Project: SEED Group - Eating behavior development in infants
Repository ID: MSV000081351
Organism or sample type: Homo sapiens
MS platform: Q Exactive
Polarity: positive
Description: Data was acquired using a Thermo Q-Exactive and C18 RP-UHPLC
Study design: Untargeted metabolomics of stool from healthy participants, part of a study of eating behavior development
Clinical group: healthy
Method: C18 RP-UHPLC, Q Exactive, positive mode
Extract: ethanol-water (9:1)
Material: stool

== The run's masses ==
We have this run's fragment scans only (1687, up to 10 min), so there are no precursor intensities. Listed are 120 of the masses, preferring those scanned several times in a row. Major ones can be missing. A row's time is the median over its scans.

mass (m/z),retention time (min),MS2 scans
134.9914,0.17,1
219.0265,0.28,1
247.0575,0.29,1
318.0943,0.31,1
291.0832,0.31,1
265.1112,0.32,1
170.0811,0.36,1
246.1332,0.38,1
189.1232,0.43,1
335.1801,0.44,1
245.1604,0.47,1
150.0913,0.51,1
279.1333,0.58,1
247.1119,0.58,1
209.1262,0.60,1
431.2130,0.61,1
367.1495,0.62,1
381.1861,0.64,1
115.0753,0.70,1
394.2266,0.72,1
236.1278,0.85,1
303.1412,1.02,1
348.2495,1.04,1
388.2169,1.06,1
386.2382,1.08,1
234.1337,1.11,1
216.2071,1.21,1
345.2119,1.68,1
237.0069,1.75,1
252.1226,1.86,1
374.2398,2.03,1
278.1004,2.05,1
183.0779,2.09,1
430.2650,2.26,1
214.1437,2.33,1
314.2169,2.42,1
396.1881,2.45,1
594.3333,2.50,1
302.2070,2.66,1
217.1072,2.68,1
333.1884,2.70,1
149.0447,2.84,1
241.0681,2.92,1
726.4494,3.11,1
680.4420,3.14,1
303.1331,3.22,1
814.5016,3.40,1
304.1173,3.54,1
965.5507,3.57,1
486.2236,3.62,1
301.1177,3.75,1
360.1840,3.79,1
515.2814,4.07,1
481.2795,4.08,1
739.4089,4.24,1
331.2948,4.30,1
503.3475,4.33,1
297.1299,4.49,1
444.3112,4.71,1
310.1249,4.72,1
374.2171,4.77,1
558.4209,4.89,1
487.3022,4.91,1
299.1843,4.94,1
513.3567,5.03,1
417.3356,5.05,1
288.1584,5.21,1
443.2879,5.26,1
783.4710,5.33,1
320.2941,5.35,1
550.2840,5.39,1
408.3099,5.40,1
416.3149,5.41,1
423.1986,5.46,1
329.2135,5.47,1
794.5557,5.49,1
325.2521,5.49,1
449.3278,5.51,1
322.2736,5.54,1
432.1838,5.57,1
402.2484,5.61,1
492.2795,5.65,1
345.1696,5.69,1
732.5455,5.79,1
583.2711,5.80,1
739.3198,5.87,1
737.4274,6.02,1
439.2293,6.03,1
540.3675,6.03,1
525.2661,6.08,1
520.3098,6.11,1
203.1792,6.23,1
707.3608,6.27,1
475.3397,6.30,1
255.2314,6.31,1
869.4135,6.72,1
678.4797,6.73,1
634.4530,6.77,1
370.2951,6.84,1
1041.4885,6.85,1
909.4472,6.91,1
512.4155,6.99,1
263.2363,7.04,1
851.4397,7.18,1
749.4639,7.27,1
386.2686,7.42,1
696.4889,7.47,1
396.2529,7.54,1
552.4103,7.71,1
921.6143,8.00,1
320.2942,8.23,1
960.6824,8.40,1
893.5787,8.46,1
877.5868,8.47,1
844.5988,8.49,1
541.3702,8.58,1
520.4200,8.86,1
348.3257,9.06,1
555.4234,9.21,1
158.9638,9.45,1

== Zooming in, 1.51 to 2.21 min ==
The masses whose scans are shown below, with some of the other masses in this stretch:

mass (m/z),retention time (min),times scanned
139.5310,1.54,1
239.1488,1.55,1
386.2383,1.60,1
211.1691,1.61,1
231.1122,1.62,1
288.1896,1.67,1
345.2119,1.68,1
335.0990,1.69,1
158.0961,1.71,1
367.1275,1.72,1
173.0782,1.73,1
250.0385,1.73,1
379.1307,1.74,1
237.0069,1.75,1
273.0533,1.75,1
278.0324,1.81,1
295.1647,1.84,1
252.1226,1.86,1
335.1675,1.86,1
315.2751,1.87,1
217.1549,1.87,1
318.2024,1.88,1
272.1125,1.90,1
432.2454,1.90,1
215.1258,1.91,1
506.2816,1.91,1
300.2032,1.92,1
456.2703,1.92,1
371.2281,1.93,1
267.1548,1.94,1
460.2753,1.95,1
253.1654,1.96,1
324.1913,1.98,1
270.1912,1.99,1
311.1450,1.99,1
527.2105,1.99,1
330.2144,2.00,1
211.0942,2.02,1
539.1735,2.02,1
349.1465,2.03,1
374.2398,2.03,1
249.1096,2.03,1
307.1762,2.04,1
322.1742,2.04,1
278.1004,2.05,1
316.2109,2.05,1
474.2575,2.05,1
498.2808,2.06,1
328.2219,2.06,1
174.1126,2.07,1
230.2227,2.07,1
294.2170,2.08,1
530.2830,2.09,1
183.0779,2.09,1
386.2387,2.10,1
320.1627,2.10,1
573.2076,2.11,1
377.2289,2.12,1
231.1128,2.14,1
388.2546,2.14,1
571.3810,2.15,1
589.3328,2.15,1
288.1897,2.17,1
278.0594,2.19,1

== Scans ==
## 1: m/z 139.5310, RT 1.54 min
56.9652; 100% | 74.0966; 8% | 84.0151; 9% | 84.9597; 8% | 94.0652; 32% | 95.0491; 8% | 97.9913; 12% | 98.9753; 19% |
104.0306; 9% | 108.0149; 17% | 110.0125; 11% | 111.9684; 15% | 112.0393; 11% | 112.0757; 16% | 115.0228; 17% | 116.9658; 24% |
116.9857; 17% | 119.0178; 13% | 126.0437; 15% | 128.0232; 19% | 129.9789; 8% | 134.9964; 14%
Formula: undetermined. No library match.

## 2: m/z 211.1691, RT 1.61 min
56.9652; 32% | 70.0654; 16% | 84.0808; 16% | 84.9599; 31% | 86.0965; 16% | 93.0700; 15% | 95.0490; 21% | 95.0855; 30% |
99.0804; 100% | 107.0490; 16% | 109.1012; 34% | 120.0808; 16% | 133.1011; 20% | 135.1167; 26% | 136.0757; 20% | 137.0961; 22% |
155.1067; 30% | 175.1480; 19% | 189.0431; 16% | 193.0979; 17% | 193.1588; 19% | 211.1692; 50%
Losses from the precursor: H2O to 193.1588, 2 H2O to 175.1480, C4H8 to 155.1067. By mass alone: 155.1067 C9H15O2+, 137.0961 C9H13O+, 135.1167 C10H15+, 109.1012 C8H13+, 99.0804 C6H11O+, 95.0855 C7H11+, 93.0700 C7H9+. Formula: undetermined. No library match.

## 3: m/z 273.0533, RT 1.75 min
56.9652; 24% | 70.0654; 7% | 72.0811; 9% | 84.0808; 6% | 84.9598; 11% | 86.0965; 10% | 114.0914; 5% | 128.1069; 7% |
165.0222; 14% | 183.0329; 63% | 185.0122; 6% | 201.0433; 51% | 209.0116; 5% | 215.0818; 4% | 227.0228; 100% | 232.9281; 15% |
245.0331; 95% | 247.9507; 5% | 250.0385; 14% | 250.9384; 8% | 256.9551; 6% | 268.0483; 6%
By mass alone: 114.0914 C6H12NO+, 84.0808 C5H10N+, 72.0811 C4H10N+, 70.0654 C4H8N+. Formula: undetermined. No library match.

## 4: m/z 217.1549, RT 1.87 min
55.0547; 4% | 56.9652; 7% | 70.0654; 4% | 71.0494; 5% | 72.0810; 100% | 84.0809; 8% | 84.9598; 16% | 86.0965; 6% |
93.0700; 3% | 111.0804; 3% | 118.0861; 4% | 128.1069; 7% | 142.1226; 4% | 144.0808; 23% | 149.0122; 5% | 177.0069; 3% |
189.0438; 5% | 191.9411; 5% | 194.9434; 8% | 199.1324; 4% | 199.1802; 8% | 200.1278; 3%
Ion C10H21N2O3+, likely [M+H]+ of C10H20N2O3; structure open. (p = 0.94). Class: Carboxylic acids and derivatives.
Assigned peaks: 55.0547 C4H7+; 70.0654 C4H8N+; 71.0494 C4H7O+; 72.0810 C4H10N+; 84.0809 C5H10N+; 86.0965 C5H12N+; 118.0861 C5H12NO2+ (C5H9NO lost); 128.1069 C7H14NO+ (C3H7NO2 lost); 142.1226 C8H16NO+ (C2H5NO2 lost)

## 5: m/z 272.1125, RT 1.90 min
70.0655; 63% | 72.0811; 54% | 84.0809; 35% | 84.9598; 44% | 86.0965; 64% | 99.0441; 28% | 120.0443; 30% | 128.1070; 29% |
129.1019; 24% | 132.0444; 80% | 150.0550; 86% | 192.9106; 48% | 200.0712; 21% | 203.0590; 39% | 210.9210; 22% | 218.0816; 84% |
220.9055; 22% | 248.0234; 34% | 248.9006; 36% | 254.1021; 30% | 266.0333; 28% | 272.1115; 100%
Ion C12H18NO6+, likely [M+H]+ of C12H17NO6; structure open. (p = 0.75).
Assigned peaks: 70.0655 C4H8N+; 72.0811 C4H10N+; 84.0809 C5H10N+; 86.0965 C5H12N+; 99.0441 C5H7O2+; 120.0443 C7H6NO+; 128.1070 C7H14NO+; 132.0444 C8H6NO+; 150.0550 C8H8NO2+; 200.0712 C12H10NO2+; 218.0816 C12H12NO3+ (3 H2O lost); 254.1021 C12H16NO5+ (H2O lost); 272.1115 C12H18NO6+ (precursor)
Candidates for C12H17NO6 [M+H]+, with the chance of each: O=C(O)c1ccccc1NCC(O)C(O)C(O)CO (0.39); none of these (0.61)

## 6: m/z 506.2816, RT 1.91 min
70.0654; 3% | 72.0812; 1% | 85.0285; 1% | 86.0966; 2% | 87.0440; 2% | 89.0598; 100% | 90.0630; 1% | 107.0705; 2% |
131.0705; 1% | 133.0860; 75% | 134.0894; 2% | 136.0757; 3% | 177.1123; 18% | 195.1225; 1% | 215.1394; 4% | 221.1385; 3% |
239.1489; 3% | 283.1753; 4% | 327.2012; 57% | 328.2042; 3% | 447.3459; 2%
Ion C20H44NO13+, likely [M+NH4]+ of C20H40O13; structure open. (p = 0.96).
Assigned peaks: 89.0598 C4H9O2+; 133.0860 C6H13O3+; 177.1123 C8H17O4+; 327.2012 C14H31O8+
Candidates for C20H40O13 [M+NH4]+, with the chance of each: OCCOCCOCCOCCOCCOCCOCCOC1OC(CO)C(O)C(O)C1O (in silico) (0.20); none of these (0.80)

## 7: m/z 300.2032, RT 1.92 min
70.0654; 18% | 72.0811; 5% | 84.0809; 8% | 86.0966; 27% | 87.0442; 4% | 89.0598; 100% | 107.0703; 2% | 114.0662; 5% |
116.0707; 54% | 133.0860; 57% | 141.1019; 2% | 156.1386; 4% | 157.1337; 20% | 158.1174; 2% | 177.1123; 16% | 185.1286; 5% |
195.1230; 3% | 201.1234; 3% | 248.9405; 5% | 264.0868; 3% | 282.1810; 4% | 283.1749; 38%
Composition C12H30NO7+; not identified further. (p = 1.00).
Assigned peaks: 89.0598 C4H9O2+; 133.0860 C6H13O3+; 283.1749 C12H27O7+ (NH3 lost)

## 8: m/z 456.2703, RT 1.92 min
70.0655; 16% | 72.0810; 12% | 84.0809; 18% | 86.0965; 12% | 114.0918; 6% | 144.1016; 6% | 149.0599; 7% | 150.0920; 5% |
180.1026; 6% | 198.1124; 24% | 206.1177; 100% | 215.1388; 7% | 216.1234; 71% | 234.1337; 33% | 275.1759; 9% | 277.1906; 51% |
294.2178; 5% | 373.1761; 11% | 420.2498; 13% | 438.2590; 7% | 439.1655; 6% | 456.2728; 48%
Tentative composition C22H38N3O7+. (p = 0.55).
Assigned peaks: 70.0655 C4H8N+; 72.0810 C4H10N+; 84.0809 C5H10N+; 86.0965 C5H12N+; 114.0918 C6H12NO+; 144.1016 C7H14NO2+; 149.0599 C9H9O2+; 150.0920 C9H12NO+; 180.1026 C10H14NO2+; 198.1124 C10H16NO3+; 206.1177 C12H16NO2+; 215.1388 C10H19N2O3+; 216.1234 C10H18NO4+; 234.1337 C10H20NO5+; 275.1759 C16H23N2O2+; 277.1906 C16H25N2O2+; 294.2178 C16H28N3O2+; 420.2498 C22H34N3O5+ (2 H2O lost); 438.2590 C22H36N3O6+ (H2O lost); 456.2728 C22H38N3O7+ (precursor)

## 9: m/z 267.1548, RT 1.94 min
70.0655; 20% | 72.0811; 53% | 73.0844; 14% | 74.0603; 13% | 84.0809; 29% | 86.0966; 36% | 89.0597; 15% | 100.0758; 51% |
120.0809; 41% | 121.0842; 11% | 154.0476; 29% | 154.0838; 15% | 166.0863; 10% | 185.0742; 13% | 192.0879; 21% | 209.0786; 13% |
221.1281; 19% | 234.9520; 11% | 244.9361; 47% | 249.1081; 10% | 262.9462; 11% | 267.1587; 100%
By mass alone: 100.0758 C5H10NO+, 89.0597 C4H9O2+, 86.0966 C5H12N+, 84.0809 C5H10N+, 74.0603 C3H8NO+, 72.0811 C4H10N+, 70.0655 C4H8N+. Formula: undetermined. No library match.

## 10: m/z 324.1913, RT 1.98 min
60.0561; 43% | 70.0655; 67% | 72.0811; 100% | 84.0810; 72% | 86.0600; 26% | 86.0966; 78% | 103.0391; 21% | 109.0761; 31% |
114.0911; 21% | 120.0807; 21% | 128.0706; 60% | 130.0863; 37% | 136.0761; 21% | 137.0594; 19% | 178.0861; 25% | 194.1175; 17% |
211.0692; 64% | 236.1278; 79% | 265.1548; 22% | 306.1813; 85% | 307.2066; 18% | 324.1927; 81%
Ion C16H26N3O4+, likely [M+H]+ of C16H25N3O4; structure open. (p = 0.84).
Assigned peaks: 70.0655 C4H8N+; 72.0811 C4H10N+; 84.0810 C5H10N+; 86.0600 C4H8NO+; 86.0966 C5H12N+; 103.0391 C4H7O3+; 109.0761 C6H9N2+; 114.0911 C6H12NO+; 120.0807 C8H10N+; 128.0706 C6H10NO2+; 130.0863 C6H12NO2+; 136.0761 C8H10NO+; 137.0594 C8H9O2+; 178.0861 C10H12NO2+; 194.1175 C11H16NO2+; 236.1278 C13H18NO3+ (C3H8N2O lost); 265.1548 C14H21N2O3+ (C2H5NO lost); 306.1813 C16H24N3O3+ (H2O lost); 324.1927 C16H26N3O4+ (precursor)

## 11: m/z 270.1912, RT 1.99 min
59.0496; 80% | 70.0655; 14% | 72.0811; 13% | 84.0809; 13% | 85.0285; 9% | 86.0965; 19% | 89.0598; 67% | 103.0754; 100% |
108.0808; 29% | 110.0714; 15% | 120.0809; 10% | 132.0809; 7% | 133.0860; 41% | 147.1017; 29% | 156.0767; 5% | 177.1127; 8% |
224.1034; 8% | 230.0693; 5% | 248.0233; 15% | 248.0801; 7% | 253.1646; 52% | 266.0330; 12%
Composition C11H28NO6+; not identified further. (p = 1.00).
Assigned peaks: 59.0496 C3H7O+; 85.0285 C4H5O2+; 89.0598 C4H9O2+; 103.0754 C5H11O2+; 133.0860 C6H13O3+; 147.1017 C7H15O3+; 177.1127 C8H17O4+; 253.1646 C11H25O6+ (NH3 lost)

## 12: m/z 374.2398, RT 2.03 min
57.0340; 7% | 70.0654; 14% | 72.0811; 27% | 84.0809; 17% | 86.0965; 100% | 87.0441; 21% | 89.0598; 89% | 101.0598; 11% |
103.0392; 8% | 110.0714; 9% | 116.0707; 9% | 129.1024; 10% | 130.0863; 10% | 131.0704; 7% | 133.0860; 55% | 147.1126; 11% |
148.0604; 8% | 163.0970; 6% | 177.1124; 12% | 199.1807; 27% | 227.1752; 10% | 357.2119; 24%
Composition C15H36NO9+; not identified further. (p = 0.99).
Assigned peaks: 57.0340 C3H5O+; 87.0441 C4H7O2+; 89.0598 C4H9O2+; 101.0598 C5H9O2+; 103.0392 C4H7O3+; 131.0704 C6H11O3+; 133.0860 C6H13O3+; 163.0970 C7H15O4+; 177.1124 C8H17O4+; 357.2119 C15H33O9+ (NH3 lost)

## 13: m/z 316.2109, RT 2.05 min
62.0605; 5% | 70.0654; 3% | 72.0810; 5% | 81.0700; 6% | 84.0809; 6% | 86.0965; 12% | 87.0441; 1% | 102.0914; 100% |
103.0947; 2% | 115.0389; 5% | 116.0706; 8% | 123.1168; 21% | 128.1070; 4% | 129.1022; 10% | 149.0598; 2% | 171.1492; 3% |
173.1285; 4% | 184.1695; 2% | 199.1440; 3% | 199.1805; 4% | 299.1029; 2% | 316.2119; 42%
Ion C16H30NO5+, likely [M+H]+ of C16H29NO5; structure open. (p = 0.95).
Assigned peaks: 62.0605 C2H8NO+; 72.0810 C4H10N+; 81.0700 C6H9+; 84.0809 C5H10N+; 86.0965 C5H12N+; 102.0914 C5H12NO+; 115.0389 C5H7O3+; 116.0706 C5H10NO2+; 123.1168 C9H15+; 128.1070 C7H14NO+; 316.2119 C16H30NO5+ (precursor)
Candidates for C16H29NO5 [M+H]+, with the chance of each: COC(=O)CCC(=O)OCCN1C(C)(C)CC(O)CC1(C)C (0.10); CC1(C)CC(OC(=O)CCCC(=O)O)CC(C)(C)N1CCO (in silico) (0.04); COC(=O)CCC(=O)OC1CC(C)(C)N(CCO)C(C)(C)C1 (in silico) (0.04); none of these (0.82)

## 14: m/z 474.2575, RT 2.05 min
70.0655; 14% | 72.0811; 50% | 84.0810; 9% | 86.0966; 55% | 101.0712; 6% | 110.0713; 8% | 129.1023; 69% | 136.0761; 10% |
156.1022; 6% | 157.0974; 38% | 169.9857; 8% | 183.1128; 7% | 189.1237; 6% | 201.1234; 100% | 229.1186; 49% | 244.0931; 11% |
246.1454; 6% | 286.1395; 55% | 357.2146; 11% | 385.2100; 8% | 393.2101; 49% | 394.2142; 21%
Ion C20H36N5O8+, likely [M+H]+ of C20H35N5O8; structure open. (p = 0.97).
Assigned peaks: 70.0655 C4H8N+; 72.0811 C4H10N+; 84.0810 C5H10N+; 86.0966 C5H12N+; 101.0712 C4H9N2O+; 110.0713 C5H8N3+; 129.1023 C6H13N2O+; 136.0761 C8H10NO+; 156.1022 C8H14NO2+; 157.0974 C7H13N2O2+; 183.1128 C9H15N2O2+; 189.1237 C8H17N2O3+; 201.1234 C9H17N2O3+; 229.1186 C10H17N2O4+; 244.0931 C9H14N3O5+; 246.1454 C10H20N3O4+; 286.1395 C12H20N3O5+

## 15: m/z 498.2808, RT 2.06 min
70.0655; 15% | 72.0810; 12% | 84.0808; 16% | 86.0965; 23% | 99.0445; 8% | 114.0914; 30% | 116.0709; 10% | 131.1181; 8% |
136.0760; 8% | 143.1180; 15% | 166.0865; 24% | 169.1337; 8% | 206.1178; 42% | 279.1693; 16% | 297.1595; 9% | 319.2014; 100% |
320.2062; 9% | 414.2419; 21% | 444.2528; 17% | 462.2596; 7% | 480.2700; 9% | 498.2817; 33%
Tentative composition C24H40N3O8+. (p = 0.70).
Assigned peaks: 70.0655 C4H8N+; 72.0810 C4H10N+; 84.0808 C5H10N+; 86.0965 C5H12N+; 99.0445 C5H7O2+; 114.0914 C6H12NO+; 116.0709 C5H10NO2+; 131.1181 C6H15N2O+; 136.0760 C8H10NO+; 143.1180 C7H15N2O+; 166.0865 C9H12NO2+; 169.1337 C9H17N2O+; 206.1178 C12H16NO2+; 279.1693 C15H23N2O3+; 319.2014 C18H27N2O3+; 462.2596 C24H36N3O6+ (2 H2O lost); 480.2700 C24H38N3O7+ (H2O lost); 498.2817 C24H40N3O8+ (precursor)

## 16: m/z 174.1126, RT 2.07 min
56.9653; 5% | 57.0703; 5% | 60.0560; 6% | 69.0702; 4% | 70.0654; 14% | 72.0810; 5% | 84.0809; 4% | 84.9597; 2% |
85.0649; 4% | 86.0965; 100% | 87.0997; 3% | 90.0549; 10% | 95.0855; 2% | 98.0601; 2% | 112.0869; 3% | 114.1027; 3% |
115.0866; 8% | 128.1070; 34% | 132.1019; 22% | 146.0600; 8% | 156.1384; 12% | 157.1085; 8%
[M+H]+ of C8H15NO3. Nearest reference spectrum N-acetyl-l-leucine, CC(=O)NC(CC(C)C)C(=O)O; the fit is partial, so an isomer is as likely. Alternative with the same formula: N-Acetyl-D-allo-isoleucine (CCC(C)C(N=C(C)O)C(=O)O).
Assigned peaks: 86.0965 C5H12N+ (C3H4O3 lost); 128.1070 C7H14NO+ (CH2O2 lost); 132.1019 C6H14NO2+ (C2H2O lost)

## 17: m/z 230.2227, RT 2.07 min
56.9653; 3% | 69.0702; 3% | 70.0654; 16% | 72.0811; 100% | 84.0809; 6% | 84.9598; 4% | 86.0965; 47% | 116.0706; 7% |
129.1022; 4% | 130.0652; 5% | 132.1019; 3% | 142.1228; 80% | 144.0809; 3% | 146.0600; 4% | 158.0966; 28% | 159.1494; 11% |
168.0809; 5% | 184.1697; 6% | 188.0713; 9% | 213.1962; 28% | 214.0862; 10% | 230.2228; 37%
Level 3: related to the [M+H]+ ion of N1-Acetylspermidine, CC(=O)NCCCNCCCCN, with +C3H6 (+42.0470 Da). Formula C12H27N3O, [M+H]+. The scaffold is a hypothesis.
Assigned peaks: 69.0702 C5H9+; 70.0654 C4H8N+; 72.0811 C4H10N+; 84.0809 C5H10N+; 86.0965 C5H12N+; 129.1022 C6H13N2O+; 142.1228 C8H16NO+ (C4H12N2 lost); 159.1494 C8H19N2O+ (C4H9N lost); 184.1697 C11H22NO+ (CH6N2 lost); 213.1962 C12H25N2O+ (NH3 lost); 230.2228 C12H28N3O+ (precursor)

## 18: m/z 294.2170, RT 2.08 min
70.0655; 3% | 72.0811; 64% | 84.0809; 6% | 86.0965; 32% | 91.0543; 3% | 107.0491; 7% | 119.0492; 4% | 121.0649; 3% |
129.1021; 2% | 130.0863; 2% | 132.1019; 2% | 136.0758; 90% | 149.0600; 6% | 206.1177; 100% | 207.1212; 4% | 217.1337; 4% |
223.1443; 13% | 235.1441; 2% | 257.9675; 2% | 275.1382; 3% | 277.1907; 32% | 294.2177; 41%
Composition C16H28N3O2+; not identified further. (p = 1.00).
Assigned peaks: 72.0811 C4H10N+; 84.0809 C5H10N+; 86.0965 C5H12N+; 107.0491 C7H7O+; 119.0492 C8H7O+; 136.0758 C8H10NO+; 149.0600 C9H9O2+; 206.1177 C12H16NO2+ (C4H12N2 lost); 217.1337 C13H17N2O+; 223.1443 C12H19N2O2+ (C4H9N lost); 277.1907 C16H25N2O2+ (NH3 lost); 294.2177 C16H28N3O2+ (precursor)

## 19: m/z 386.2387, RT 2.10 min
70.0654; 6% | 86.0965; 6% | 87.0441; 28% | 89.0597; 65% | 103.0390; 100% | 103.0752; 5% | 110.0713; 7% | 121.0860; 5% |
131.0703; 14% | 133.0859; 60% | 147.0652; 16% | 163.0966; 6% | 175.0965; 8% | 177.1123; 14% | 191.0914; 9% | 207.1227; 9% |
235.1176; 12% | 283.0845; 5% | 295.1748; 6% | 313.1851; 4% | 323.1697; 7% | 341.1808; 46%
Ion C16H36NO9+, likely [M+NH4]+ of C16H32O9; structure open. (p = 0.97).
Assigned peaks: 87.0441 C4H7O2+; 89.0597 C4H9O2+; 103.0390 C4H7O3+; 103.0752 C5H11O2+; 121.0860 C5H13O3+; 131.0703 C6H11O3+; 133.0859 C6H13O3+; 147.0652 C6H11O4+; 163.0966 C7H15O4+; 175.0965 C8H15O4+; 177.1123 C8H17O4+; 191.0914 C8H15O5+; 207.1227 C9H19O5+; 295.1748 C13H27O7+ (C3H9NO2 lost); 313.1851 C13H29O8+ (C3H7NO lost); 323.1697 C14H27O8+; 341.1808 C14H29O9+ (C2H7N lost)
Candidates for C16H32O9 [M+NH4]+, with the chance of each: CCOC(=O)COCCOCCOCCOCCOCCOCCO (0.14); none of these (0.86)

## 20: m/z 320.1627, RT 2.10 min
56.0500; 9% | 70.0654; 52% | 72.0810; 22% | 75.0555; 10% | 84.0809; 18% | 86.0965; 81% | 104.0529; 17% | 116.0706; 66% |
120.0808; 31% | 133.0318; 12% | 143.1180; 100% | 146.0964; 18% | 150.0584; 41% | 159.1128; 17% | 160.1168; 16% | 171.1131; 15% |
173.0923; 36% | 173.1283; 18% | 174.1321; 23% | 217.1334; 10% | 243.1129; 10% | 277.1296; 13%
Ion C13H26N3O4S+, likely [M+H]+ of C13H25N3O4S; structure open. (p = 0.96).
Assigned peaks: 56.0500 C3H6N+; 70.0654 C4H8N+; 72.0810 C4H10N+; 75.0555 C2H7N2O+; 84.0809 C5H10N+; 86.0965 C5H12N+; 104.0529 C4H10NS+; 116.0706 C5H10NO2+; 120.0808 C8H10N+; 133.0318 C5H9O2S+; 143.1180 C7H15N2O+; 146.0964 C10H12N+; 150.0584 C5H12NO2S+; 159.1128 C7H15N2O2+; 171.1131 C8H15N2O2+; 173.0923 C7H13N2O3+; 173.1283 C8H17N2O2+; 217.1334 C13H17N2O+
Candidates for C13H25N3O4S [M+H]+, with the chance of each: Gly-Ile-Met, CCC(C)C(NC(=O)CN)C(=O)NC(CCSC)C(=O)O (0.17); none of these (0.83)

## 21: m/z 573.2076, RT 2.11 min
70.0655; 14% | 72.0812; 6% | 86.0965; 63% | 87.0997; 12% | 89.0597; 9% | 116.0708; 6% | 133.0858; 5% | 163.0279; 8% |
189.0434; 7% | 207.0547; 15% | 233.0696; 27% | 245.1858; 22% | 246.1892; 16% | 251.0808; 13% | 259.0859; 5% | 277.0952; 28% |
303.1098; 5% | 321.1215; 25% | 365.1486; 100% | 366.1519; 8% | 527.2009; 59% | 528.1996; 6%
Losses from the precursor: CH2O2 to 527.2009. By mass alone: 116.0708 C5H10NO2+, 89.0597 C4H9O2+, 86.0965 C5H12N+, 72.0812 C4H10N+, 70.0655 C4H8N+. Formula: undetermined. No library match.

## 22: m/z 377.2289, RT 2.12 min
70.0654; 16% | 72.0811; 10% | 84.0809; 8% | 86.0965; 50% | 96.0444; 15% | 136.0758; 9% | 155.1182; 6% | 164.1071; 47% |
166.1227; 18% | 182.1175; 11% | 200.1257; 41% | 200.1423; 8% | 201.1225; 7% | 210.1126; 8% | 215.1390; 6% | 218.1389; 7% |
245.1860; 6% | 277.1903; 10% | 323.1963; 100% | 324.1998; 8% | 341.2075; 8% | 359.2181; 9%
Ion C17H33N2O7+, likely [M+H]+ of C17H32N2O7; structure open. (p = 0.88).
Assigned peaks: 70.0654 C4H8N+; 72.0811 C4H10N+; 84.0809 C5H10N+; 86.0965 C5H12N+; 96.0444 C5H6NO+; 136.0758 C8H10NO+; 155.1182 C8H15N2O+; 164.1071 C10H14NO+; 166.1227 C10H16NO+; 182.1175 C10H16NO2+; 200.1423 C14H18N+; 201.1225 C9H17N2O3+; 215.1390 C10H19N2O3+; 218.1389 C10H20NO4+; 245.1860 C12H25N2O3+; 277.1903 C16H25N2O2+; 323.1963 C17H27N2O4+ (3 H2O lost); 341.2075 C17H29N2O5+ (2 H2O lost); 359.2181 C17H31N2O6+ (H2O lost)

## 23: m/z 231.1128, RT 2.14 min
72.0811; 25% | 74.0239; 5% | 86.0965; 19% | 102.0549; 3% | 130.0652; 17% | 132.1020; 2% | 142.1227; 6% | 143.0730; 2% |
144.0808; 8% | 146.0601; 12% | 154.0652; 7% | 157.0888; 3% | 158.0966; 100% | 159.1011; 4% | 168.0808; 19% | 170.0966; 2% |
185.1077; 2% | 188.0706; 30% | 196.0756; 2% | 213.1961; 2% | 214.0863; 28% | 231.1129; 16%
C13H14N2O2, seen as [M+H]+. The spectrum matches Tetrahydroharman-3-carboxylic acid, CC1NC(C(=O)O)Cc2c1[nH]c1ccccc21 (MSI level 2).
Assigned peaks: 74.0239 C2H4NO2+; 102.0549 C4H8NO2+; 130.0652 C9H8N+ indolylmethyl (quinolinium); 144.0808 C10H10N+ (C3H5NO2 lost); 146.0601 C9H8NO+ (C4H7NO lost); 154.0652 C11H8N+ (C2H7NO2 lost); 158.0966 C11H12N+ (C2H3NO2 lost); 168.0808 C12H10N+ (CH5NO2 lost); 170.0966 C12H12N+ (CH3NO2 lost); 185.1077 C12H13N2+ (CH2O2 lost); 188.0706 C11H10NO2+ (C2H5N lost); 196.0756 C13H10NO+ (H2O + NH3 lost); 214.0863 C13H12NO2+ (NH3 lost); 231.1129 C13H15N2O2+ (precursor)

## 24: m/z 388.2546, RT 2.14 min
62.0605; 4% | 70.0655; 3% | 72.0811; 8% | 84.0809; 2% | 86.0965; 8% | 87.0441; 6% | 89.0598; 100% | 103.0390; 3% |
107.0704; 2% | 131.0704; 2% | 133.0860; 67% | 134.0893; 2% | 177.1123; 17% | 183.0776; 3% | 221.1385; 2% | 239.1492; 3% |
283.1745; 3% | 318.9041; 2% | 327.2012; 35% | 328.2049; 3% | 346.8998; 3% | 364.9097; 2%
[M+NH4]+ of C16H34O9, probably Octaethylene glycol, OCCOCCOCCOCCOCCOCCOCCOCCO. (p = 0.87). Class: Organooxygen compounds.
Assigned peaks: 87.0441 C4H7O2+; 89.0598 C4H9O2+; 133.0860 C6H13O3+; 177.1123 C8H17O4+; 327.2012 C14H31O8+ (C2H7NO lost)
Candidates for C16H34O9 [M+NH4]+, with the chance of each: Octaethylene glycol, OCCOCCOCCOCCOCCOCCOCCOCCO (0.87); none of these (0.13)

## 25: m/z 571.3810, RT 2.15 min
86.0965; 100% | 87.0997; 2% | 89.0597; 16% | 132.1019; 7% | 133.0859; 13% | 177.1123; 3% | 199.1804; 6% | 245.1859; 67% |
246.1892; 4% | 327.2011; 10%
By mass alone: 133.0859 C6H13O3+, 132.1019 C6H14NO2+, 89.0597 C4H9O2+, 86.0965 C5H12N+. Formula: undetermined. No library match.

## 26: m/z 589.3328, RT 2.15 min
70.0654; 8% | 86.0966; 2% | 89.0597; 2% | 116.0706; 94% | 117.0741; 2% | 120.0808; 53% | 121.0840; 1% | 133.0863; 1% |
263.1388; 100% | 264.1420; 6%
By mass alone: 120.0808 C8H10N+, 116.0706 C5H10NO2+, 70.0654 C4H8N+. Formula: undetermined. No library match.

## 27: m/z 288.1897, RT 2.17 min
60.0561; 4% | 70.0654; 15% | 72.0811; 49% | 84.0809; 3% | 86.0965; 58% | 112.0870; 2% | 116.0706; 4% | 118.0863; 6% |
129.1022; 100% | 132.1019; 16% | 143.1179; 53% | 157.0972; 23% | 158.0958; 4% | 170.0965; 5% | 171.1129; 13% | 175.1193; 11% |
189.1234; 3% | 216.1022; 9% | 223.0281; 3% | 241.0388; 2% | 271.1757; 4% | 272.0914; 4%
Ion C13H26N3O4+, likely [M+H]+ of C13H25N3O4; structure open. (p = 0.98).
Assigned peaks: 70.0654 C4H8N+; 72.0811 C4H10N+; 86.0965 C5H12N+; 116.0706 C5H10NO2+; 118.0863 C5H12NO2+; 129.1022 C6H13N2O+; 132.1019 C6H14NO2+; 143.1179 C7H15N2O+; 157.0972 C7H13N2O2+; 170.0965 C12H12N+; 171.1129 C8H15N2O2+
Candidates for C13H25N3O4 [M+H]+, with the chance of each: Gly-Ile-Val, CCC(C)C(NC(=O)CN)C(=O)NC(C(=O)O)C(C)C (0.07); Gly-Val-Ile, CCC(C)C(NC(=O)C(NC(=O)CN)C(C)C)C(=O)O (0.06); none of these (0.87)

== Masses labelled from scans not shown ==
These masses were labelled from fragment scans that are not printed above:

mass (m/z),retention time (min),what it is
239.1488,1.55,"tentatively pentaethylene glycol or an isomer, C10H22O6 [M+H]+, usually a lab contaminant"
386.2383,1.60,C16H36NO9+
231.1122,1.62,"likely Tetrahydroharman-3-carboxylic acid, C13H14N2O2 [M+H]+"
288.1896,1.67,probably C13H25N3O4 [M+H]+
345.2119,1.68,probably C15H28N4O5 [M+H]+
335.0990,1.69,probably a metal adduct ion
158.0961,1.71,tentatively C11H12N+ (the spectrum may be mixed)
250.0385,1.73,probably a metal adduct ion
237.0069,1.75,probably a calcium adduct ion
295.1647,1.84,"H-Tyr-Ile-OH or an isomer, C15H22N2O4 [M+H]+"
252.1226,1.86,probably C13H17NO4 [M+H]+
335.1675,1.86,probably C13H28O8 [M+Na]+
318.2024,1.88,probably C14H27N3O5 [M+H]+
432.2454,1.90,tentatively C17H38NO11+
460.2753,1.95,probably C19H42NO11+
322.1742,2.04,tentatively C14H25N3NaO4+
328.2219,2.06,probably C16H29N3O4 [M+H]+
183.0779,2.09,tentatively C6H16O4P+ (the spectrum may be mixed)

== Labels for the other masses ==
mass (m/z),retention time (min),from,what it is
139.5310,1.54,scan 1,unlabelled
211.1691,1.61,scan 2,unlabelled
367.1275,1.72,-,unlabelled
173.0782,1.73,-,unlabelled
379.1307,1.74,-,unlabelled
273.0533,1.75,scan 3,unlabelled
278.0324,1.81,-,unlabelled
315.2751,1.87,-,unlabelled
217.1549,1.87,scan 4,probably C10H20N2O3 [M+H]+
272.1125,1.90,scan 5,probably C12H17NO6 [M+H]+
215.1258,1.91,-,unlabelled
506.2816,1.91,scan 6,probably C20H40O13 [M+NH4]+
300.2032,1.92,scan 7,C12H30NO7+
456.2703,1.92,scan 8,tentatively C22H38N3O7+
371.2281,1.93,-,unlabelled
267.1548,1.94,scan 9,unlabelled
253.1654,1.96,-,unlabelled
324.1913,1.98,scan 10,probably C16H25N3O4 [M+H]+
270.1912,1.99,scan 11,C11H28NO6+
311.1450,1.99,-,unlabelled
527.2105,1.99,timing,probably [M+K]+ of the molecule that gives 506.2816 (C20H40O13)
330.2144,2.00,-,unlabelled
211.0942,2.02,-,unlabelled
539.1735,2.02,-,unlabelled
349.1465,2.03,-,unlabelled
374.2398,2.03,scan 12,C15H36NO9+
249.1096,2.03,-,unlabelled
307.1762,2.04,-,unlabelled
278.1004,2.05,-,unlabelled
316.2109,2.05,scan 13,probably C16H29NO5 [M+H]+
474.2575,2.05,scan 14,probably C20H35N5O8 [M+H]+
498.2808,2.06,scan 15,tentatively C24H40N3O8+
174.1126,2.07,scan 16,"tentatively N-acetyl-l-leucine or an isomer, C8H15NO3 [M+H]+"
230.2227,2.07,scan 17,probably C12H27N3O [M+H]+
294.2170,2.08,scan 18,C16H28N3O2+
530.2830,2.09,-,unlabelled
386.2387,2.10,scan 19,probably C16H32O9 [M+NH4]+
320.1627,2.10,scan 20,probably C13H25N3O4S [M+H]+
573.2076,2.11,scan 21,unlabelled
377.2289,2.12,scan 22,probably C17H32N2O7 [M+H]+
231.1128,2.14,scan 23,"putatively Tetrahydroharman-3-carboxylic acid, C13H14N2O2 [M+H]+"
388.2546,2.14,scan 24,"likely Octaethylene glycol, C16H34O9 [M+NH4]+, usually a lab contaminant"
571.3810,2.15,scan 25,unlabelled
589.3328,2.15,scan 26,unlabelled
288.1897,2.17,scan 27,probably C13H25N3O4 [M+H]+
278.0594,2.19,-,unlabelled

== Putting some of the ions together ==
- At 1.91 min, 2 masses probably come from one molecule, C20H40O13: 506.2816 [M+NH4]+ and 527.2105 [M+K]+.